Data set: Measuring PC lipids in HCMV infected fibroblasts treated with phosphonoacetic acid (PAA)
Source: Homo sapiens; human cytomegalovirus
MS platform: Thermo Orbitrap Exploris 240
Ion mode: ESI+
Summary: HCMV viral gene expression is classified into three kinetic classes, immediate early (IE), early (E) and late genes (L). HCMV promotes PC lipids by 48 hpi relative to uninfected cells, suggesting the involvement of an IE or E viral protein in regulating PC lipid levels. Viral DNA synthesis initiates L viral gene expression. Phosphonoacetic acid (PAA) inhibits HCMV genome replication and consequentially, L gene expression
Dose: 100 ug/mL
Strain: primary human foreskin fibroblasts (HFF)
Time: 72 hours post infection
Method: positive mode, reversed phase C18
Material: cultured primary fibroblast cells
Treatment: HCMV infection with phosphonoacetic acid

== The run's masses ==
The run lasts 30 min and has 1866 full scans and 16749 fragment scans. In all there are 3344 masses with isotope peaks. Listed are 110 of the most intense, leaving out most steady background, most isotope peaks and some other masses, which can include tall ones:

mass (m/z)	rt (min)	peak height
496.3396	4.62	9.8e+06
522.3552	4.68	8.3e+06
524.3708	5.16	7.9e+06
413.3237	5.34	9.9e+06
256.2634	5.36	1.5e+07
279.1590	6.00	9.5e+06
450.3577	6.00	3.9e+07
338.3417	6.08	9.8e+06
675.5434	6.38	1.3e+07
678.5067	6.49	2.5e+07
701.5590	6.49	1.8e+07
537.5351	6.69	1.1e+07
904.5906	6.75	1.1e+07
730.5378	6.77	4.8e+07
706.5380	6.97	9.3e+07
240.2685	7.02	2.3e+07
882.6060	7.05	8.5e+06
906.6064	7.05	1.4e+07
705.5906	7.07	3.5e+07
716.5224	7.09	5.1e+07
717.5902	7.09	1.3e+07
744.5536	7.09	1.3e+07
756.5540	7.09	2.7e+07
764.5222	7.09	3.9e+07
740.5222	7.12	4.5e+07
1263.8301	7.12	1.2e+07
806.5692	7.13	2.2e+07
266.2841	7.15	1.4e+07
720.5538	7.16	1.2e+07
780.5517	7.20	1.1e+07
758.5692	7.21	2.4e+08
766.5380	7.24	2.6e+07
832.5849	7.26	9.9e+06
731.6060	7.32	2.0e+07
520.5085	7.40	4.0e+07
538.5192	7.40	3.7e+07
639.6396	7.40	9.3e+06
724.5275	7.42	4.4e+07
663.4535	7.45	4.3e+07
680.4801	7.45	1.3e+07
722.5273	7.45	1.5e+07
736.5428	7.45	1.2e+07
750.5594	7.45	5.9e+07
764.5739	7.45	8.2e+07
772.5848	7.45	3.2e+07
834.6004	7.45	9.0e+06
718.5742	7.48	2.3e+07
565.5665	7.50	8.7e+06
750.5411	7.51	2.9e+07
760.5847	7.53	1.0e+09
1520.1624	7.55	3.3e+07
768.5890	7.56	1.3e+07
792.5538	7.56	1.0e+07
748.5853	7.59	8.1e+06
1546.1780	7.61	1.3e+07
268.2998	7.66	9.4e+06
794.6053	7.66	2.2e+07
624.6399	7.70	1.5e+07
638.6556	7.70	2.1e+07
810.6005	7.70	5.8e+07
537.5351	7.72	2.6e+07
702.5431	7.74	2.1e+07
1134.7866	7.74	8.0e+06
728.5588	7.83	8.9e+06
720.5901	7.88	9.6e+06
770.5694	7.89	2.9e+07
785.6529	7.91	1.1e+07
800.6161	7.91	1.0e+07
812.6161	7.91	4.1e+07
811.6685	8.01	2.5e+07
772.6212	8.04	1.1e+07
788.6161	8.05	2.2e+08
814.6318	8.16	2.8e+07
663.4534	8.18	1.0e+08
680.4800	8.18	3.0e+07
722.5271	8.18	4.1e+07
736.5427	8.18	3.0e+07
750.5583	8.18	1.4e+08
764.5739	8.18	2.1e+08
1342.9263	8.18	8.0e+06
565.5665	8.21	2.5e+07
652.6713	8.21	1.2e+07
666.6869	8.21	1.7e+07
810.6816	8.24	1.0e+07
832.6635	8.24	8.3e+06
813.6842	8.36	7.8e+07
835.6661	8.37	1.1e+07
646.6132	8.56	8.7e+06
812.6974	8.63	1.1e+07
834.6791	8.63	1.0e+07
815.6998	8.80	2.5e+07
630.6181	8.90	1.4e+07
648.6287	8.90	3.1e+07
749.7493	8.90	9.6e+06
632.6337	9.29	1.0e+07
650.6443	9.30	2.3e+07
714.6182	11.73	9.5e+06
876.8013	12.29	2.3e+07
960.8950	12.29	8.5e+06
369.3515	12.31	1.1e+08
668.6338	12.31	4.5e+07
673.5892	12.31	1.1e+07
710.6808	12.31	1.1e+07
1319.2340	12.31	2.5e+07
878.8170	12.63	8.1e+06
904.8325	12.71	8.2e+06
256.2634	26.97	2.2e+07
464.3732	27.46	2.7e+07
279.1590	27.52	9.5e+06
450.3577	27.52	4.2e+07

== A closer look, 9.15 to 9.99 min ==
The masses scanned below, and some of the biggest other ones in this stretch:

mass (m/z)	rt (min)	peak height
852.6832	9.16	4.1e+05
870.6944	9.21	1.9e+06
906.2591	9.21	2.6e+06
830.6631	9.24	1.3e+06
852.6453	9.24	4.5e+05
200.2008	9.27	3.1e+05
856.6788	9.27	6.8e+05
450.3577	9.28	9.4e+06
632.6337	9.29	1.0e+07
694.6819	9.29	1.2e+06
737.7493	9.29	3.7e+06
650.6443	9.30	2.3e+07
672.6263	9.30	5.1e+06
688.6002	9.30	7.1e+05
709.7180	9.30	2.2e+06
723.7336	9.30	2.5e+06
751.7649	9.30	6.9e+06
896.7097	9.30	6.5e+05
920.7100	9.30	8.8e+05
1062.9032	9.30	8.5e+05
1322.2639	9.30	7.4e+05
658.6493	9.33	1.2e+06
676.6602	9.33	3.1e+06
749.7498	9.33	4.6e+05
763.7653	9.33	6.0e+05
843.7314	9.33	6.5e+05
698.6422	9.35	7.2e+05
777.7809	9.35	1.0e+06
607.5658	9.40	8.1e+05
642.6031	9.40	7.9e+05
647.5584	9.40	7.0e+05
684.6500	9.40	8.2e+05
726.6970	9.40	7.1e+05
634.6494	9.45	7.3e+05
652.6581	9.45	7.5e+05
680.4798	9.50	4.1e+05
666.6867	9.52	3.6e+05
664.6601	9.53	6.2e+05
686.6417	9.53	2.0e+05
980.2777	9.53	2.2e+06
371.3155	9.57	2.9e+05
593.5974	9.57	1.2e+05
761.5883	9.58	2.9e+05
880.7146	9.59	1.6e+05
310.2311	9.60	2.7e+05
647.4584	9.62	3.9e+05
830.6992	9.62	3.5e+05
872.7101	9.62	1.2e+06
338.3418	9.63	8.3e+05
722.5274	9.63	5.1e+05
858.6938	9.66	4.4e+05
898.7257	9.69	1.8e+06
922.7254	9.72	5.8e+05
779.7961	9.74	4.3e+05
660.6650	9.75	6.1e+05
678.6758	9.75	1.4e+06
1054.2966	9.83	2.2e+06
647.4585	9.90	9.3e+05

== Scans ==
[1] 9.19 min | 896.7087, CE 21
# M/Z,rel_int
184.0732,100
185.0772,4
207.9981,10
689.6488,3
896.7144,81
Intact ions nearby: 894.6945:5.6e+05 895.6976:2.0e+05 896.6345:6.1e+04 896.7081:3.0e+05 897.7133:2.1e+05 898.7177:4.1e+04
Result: [M+H]+ of PC 44:3, C52H98NO8P (rule-based lipid annotation).
Fragment ions:
184.0732: C5H15NO4P+
896.7144: precursor

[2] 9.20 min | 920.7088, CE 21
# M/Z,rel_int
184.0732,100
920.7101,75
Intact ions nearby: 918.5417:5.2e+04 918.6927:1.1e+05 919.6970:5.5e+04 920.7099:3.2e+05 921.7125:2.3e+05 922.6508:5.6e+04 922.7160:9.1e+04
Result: phosphatidylcholine; PC 46:5; C54H98NO8P; [M+H]+.
Fragment ions:
184.0732: C5H15NO4P+
920.7101: precursor

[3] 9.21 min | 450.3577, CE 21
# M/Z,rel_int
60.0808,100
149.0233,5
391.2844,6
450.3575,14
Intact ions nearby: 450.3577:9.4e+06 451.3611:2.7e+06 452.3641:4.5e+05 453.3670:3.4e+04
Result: Composition C27H48NO4+; not identified further. Confidence 0.97.
Fragment ions:
60.0808: C3H10N+
149.0233: C8H5O3+
391.2844: C24H39O4+ loss of C3H9N
450.3575: precursor

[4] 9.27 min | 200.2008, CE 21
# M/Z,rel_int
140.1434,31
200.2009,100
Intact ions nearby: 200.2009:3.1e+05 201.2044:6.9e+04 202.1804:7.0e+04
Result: C12H26NO+; most likely C12H25NO as [M+H]+. No structure assigned. Confidence 0.76.
Fragment ions:
140.1434: C9H18N+ loss of C3H8O
200.2009: precursor

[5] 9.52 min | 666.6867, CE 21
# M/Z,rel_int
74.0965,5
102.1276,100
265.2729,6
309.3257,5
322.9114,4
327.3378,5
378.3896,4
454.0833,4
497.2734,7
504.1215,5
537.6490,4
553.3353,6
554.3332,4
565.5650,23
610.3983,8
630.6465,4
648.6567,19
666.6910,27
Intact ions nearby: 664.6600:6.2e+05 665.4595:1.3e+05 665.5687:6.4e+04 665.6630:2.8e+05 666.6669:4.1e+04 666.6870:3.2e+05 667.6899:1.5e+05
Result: Tentative formulas, best first: C42H88N3O2+, score 0.35. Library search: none.

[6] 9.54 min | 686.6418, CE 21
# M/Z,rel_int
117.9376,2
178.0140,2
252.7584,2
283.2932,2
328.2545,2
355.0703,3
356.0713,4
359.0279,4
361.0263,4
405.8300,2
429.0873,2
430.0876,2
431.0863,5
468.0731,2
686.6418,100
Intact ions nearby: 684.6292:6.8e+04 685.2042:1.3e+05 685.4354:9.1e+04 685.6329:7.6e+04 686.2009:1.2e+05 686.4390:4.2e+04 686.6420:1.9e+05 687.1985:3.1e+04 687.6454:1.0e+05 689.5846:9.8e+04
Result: Composition C43H85NNaO3+; not identified further. Another ion of the same compound would help confirm this. The spectrum may be mixed.

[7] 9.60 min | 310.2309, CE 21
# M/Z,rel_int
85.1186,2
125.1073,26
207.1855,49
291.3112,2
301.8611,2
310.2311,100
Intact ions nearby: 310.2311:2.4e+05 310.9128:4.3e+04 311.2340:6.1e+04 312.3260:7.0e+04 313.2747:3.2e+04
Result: [M+H]+ of C17H31N3S; best candidate, uncertain: N,N'-dicyclohexylthiomorpholine-4-carboximidamide, C1CCC(N=C(NC2CCCCC2)N2CCSCC2)CC1. This scan alone may not settle the call. Confidence 0.52.
Ranked candidates for C17H31N3S [M+H]+:
N,N'-dicyclohexylthiomorpholine-4-carboximidamide, C1CCC(N=C(NC2CCCCC2)N2CCSCC2)CC1 (0.52)
not listed (0.48)
Fragment ions:
125.1073: C7H13N2+
207.1855: C13H23N2+
310.2311: precursor

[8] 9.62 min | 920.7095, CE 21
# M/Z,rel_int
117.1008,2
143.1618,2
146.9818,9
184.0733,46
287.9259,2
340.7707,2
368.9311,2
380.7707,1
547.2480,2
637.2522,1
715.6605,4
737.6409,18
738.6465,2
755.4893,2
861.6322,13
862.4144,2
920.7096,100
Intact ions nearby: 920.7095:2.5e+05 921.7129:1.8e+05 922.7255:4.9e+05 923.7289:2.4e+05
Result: Best ion formula, uncertain: C52H100NNaO8P+. Confidence 0.82. Class: Glycerophospholipids.
Fragment ions:
146.9818: C2H5NaO4P+
715.6605: C47H87O4+
861.6322: C49H91NaO8P+ loss of C3H9N
920.7096: precursor

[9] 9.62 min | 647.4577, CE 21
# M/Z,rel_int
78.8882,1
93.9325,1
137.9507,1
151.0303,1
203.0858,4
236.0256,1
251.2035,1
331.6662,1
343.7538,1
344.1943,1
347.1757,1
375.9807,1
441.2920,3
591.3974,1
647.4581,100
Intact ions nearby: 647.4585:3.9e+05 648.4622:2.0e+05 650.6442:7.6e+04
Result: [M+H]+ of C42H63O3P; best candidate, uncertain: Irgafos 168, CC(C)(C)c1ccc(OP(Oc2ccc(C(C)(C)C)cc2C(C)(C)C)Oc2ccc(C(C)(C)C)cc2C(C)(C)C)c(C(C)(C)C)c1. This scan alone may not settle the call. Confidence 0.53.
Ranked candidates for C42H63O3P [M+H]+:
Irgafos 168, CC(C)(C)c1ccc(OP(Oc2ccc(C(C)(C)C)cc2C(C)(C)C)Oc2ccc(C(C)(C)C)cc2C(C)(C)C)c(C(C)(C)C)c1 (0.53)
not listed (0.47)
Fragment ions:
203.0858: C16H11+
591.3974: C38H56O3P+ loss of C4H8
647.4581: precursor

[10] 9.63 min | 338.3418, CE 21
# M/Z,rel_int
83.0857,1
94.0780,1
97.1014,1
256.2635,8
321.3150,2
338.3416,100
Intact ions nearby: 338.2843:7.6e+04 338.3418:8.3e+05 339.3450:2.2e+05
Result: C22H44NO+; most likely C22H43NO as [M+H]+. No structure assigned. Confidence 0.75.
Ranked candidates for C22H43NO [M+H]+:
N-cyclohexylhexadecanamide, CCCCCCCCCCCCCCCC(=O)NC1CCCCC1 (0.11)
not listed (0.89)
Fragment ions:
83.0857: C6H11+
97.1014: C7H13+
256.2635: C16H34NO+ loss of C6H10
321.3150: C22H41O+ loss of NH3
338.3416: precursor

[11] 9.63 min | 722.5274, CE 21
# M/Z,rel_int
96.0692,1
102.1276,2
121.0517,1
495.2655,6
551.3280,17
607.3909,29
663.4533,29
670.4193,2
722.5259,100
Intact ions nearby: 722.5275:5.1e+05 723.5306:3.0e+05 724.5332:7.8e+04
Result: Losses from the precursor: C3H9N to 663.4533. Tentative formulas, best first: C45H73NO4P+, score 0.26. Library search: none.

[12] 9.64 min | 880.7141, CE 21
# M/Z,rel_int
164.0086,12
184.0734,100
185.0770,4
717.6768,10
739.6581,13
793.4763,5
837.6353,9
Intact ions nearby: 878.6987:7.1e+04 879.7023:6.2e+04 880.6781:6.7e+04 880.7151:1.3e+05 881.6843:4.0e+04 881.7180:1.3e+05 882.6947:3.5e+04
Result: [M+H]+ of PC O-44:4, C52H98NO7P (rule-based lipid annotation).
Fragment ions:
184.0734: C5H15NO4P+
717.6768: C47H89O4+
739.6581: C49H87O4+

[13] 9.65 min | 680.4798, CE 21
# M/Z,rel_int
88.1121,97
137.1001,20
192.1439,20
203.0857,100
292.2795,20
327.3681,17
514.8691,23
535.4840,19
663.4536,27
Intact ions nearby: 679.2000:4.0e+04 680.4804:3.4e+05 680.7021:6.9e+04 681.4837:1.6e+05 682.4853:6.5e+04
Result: Best ion formula, uncertain: C42H67NO4P+. This scan alone may not settle the call. Confidence 0.72.
Fragment ions:
203.0857: C16H11+
663.4536: C42H64O4P+ loss of NH3

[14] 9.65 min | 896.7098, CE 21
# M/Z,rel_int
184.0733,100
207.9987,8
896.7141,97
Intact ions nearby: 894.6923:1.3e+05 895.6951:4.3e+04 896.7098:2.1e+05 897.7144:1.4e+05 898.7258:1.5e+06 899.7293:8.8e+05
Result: Likely the lipid PC 44:3 (C52H98NO8P, [M+H]+). Confidence 0.82.
Fragment ions:
184.0733: C5H15NO4P+
896.7141: precursor

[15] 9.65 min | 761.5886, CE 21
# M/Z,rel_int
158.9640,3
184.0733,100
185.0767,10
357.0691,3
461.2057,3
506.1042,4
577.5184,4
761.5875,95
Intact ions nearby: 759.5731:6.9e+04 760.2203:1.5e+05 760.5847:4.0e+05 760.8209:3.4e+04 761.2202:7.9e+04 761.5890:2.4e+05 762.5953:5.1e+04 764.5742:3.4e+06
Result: Likely the lipid PC 34:1 (C42H82NO8P, [M+H]+). What was isolated is the M+1 isotope of that ion. Confidence 0.87.

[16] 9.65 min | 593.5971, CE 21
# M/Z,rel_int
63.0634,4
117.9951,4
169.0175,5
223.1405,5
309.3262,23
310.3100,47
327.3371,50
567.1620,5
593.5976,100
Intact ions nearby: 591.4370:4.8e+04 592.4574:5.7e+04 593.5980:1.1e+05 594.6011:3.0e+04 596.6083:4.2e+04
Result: Tentatively CCCCCCCCCCCCCCCCCC(=O)NCCNC(=O)CCCCCCCCCCCCCCCCC or a related isomer (C38H76N2O2, [M+H]+). Confidence 0.54. Class: Fatty Acyls.
Fragment ions:
309.3262: C20H41N2+
310.3100: C20H40NO+
327.3371: C20H43N2O+
593.5976: precursor

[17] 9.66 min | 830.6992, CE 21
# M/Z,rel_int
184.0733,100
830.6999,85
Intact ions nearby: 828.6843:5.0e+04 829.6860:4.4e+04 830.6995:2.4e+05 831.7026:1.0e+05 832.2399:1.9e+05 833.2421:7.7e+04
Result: Lipid: PC O-40:1 (C48H96NO7P, [M+H]+). Only the total of carbons and double bonds is known.
Fragment ions:
184.0733: C5H15NO4P+
830.6999: precursor

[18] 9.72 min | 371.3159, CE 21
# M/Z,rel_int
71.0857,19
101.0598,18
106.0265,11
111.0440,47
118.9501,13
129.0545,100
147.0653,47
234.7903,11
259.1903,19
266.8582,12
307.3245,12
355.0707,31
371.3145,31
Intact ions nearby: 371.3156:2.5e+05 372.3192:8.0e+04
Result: Level 3: C22H42O4 | [M+H]+ | Di(2-ethylhexyl) adipate or isomer | C(CCC(=O)OCC(CC)CCCC)CC(=O)OCC(CC)CCCC. Class: Fatty Acyls.
Fragment ions:
71.0857: C5H11+
101.0598: C5H9O2+
111.0440: C6H7O2+
129.0545: C6H9O3+
147.0653: C6H11O4+
259.1903: C14H27O4+
371.3145: precursor

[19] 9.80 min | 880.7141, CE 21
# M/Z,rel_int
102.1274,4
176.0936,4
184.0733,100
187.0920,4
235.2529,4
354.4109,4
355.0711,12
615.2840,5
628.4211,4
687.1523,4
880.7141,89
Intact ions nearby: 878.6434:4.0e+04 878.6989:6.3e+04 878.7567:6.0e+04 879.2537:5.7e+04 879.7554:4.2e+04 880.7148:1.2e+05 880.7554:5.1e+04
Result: [M+H]+ of PC O-44:4, C52H98NO7P (rule-based lipid annotation). Only the total of carbons and double bonds is known.
Fragment ions:
102.1274: C6H16N+
184.0733: C5H15NO4P+
880.7141: precursor

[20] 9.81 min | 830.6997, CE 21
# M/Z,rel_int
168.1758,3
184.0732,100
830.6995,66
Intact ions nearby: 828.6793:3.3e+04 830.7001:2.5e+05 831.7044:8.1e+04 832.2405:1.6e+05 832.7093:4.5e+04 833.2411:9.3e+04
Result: Level 3: PC O-40:1 | C48H96NO7P | [M+H]+.
Fragment ions:
184.0732: C5H15NO4P+
830.6995: precursor

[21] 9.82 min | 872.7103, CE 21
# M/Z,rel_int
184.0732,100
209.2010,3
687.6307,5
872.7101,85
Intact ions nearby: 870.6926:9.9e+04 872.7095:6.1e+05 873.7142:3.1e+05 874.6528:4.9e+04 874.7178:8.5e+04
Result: Lipid: PC 42:1 (C50H98NO8P, [M+H]+).
Fragment ions:
184.0732: C5H15NO4P+
872.7101: precursor

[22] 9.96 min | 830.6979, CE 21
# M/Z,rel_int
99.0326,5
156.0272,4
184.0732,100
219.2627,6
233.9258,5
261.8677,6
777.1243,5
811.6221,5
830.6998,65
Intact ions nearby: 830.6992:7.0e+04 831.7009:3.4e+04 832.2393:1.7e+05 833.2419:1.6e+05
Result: Lipid: PC O-40:1 (C48H96NO7P, [M+H]+).
Fragment ions:
184.0732: C5H15NO4P+
830.6998: precursor

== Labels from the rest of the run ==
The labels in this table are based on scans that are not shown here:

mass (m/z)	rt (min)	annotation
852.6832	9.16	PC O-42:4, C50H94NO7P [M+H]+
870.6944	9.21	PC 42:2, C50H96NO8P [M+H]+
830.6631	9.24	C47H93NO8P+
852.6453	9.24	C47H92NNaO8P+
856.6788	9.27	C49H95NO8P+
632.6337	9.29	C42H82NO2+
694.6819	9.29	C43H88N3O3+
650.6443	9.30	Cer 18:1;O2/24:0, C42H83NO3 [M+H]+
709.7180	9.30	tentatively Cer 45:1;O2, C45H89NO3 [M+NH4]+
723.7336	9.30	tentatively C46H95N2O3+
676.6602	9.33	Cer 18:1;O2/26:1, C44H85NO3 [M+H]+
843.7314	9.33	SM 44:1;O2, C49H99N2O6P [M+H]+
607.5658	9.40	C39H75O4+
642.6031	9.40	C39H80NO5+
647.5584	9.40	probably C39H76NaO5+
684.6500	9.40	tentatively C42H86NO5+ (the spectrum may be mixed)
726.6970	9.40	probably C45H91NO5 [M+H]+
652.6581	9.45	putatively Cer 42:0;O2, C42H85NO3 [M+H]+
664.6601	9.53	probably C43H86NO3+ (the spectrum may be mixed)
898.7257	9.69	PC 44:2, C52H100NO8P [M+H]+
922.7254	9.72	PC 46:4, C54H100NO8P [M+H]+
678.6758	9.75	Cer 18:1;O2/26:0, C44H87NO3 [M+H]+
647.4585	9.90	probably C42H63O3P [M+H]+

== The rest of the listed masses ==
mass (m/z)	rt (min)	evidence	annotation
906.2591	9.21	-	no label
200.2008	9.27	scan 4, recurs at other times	probably C12H25NO [M+H]+ (perhaps background, or a peak's tail)
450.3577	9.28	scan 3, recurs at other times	C27H48NO4+ (perhaps background, or a peak's tail)
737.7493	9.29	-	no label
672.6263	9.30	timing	probably [M+Na]+ of the molecule that gives 650.6443 (Cer 18:1;O2/24:0)
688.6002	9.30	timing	probably [M+K]+ of the molecule that gives 650.6443 (Cer 18:1;O2/24:0)
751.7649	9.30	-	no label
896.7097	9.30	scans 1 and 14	PC 44:3, C52H98NO8P [M+H]+
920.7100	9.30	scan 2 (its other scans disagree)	PC 46:5, C54H98NO8P [M+H]+
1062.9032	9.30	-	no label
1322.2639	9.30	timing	probably [2M+Na]+ of the molecule that gives 650.6443 (Cer 18:1;O2/24:0)
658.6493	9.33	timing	probably [M+H-H2O]+ of the molecule that gives 676.6602 (Cer 18:1;O2/26:1)
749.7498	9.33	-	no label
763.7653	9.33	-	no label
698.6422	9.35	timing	probably [M+Na]+ of the molecule that gives 676.6602 (Cer 18:1;O2/26:1)
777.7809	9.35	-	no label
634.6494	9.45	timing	probably [M+H-H2O]+ of the molecule that gives 652.6581 (putatively Cer 42:0;O2)
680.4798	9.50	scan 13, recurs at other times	tentatively C42H67NO4P+ (perhaps background, or a peak's tail)
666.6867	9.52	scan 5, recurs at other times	no label (perhaps background, or a peak's tail)
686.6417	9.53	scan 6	probably C43H85NNaO3+ (the spectrum may be mixed)
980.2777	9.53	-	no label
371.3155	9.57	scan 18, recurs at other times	tentatively Di(2-ethylhexyl) adipate or an isomer, C22H42O4 [M+H]+, usually a lab contaminant (perhaps background, or a peak's tail)
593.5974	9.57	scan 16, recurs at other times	tentatively CCCCCCCCCCCCCCCCCC(=O)NCCNC(=O)CCCCCCCCCCCCCCCCC or an isomer, C38H76N2O2 [M+H]+, usually a lab contaminant (perhaps background, or a peak's tail)
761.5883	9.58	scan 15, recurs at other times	perhaps an isotope peak of C42H83NO8P+ (perhaps background, or a peak's tail)
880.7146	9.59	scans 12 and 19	PC O-44:4, C52H98NO7P [M+H]+
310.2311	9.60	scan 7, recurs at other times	tentatively N,N'-dicyclohexylthiomorpholine-4-carboximidamide, C17H31N3S [M+H]+ (perhaps background, or a peak's tail)
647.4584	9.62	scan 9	tentatively Irgafos 168, C42H63O3P [M+H]+, usually a lab contaminant
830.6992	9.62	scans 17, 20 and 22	PC O-40:1, C48H96NO7P [M+H]+
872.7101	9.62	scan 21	PC 42:1, C50H98NO8P [M+H]+
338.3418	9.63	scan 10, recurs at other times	probably C22H43NO [M+H]+ (perhaps background, or a peak's tail)
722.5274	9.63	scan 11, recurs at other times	no label (perhaps background, or a peak's tail)
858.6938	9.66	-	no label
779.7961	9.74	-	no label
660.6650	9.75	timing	probably [M+H-H2O]+ of the molecule that gives 678.6758 (Cer 18:1;O2/26:0)
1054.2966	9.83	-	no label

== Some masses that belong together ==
- At 9.30 min, 4 masses probably come from one molecule, Cer 18:1;O2/24:0 (C42H83NO3): 650.6443 [M+H]+, 672.6263 [M+Na]+, 688.6002 [M+K]+ and 1322.2639 [2M+Na]+.
- At 9.33 min, 3 masses probably come from one molecule, Cer 18:1;O2/26:1 (C44H85NO3): 676.6602 [M+H]+, 698.6422 [M+Na]+ and 658.6493 [M+H-H2O]+.
- At 9.45 min, 2 masses probably come from one molecule, putatively Cer 42:0;O2 (C42H85NO3): 652.6581 [M+H]+ and 634.6494 [M+H-H2O]+.
- At 9.75 min, 2 masses probably come from one molecule, Cer 18:1;O2/26:0 (C44H87NO3): 678.6758 [M+H]+ and 660.6650 [M+H-H2O]+.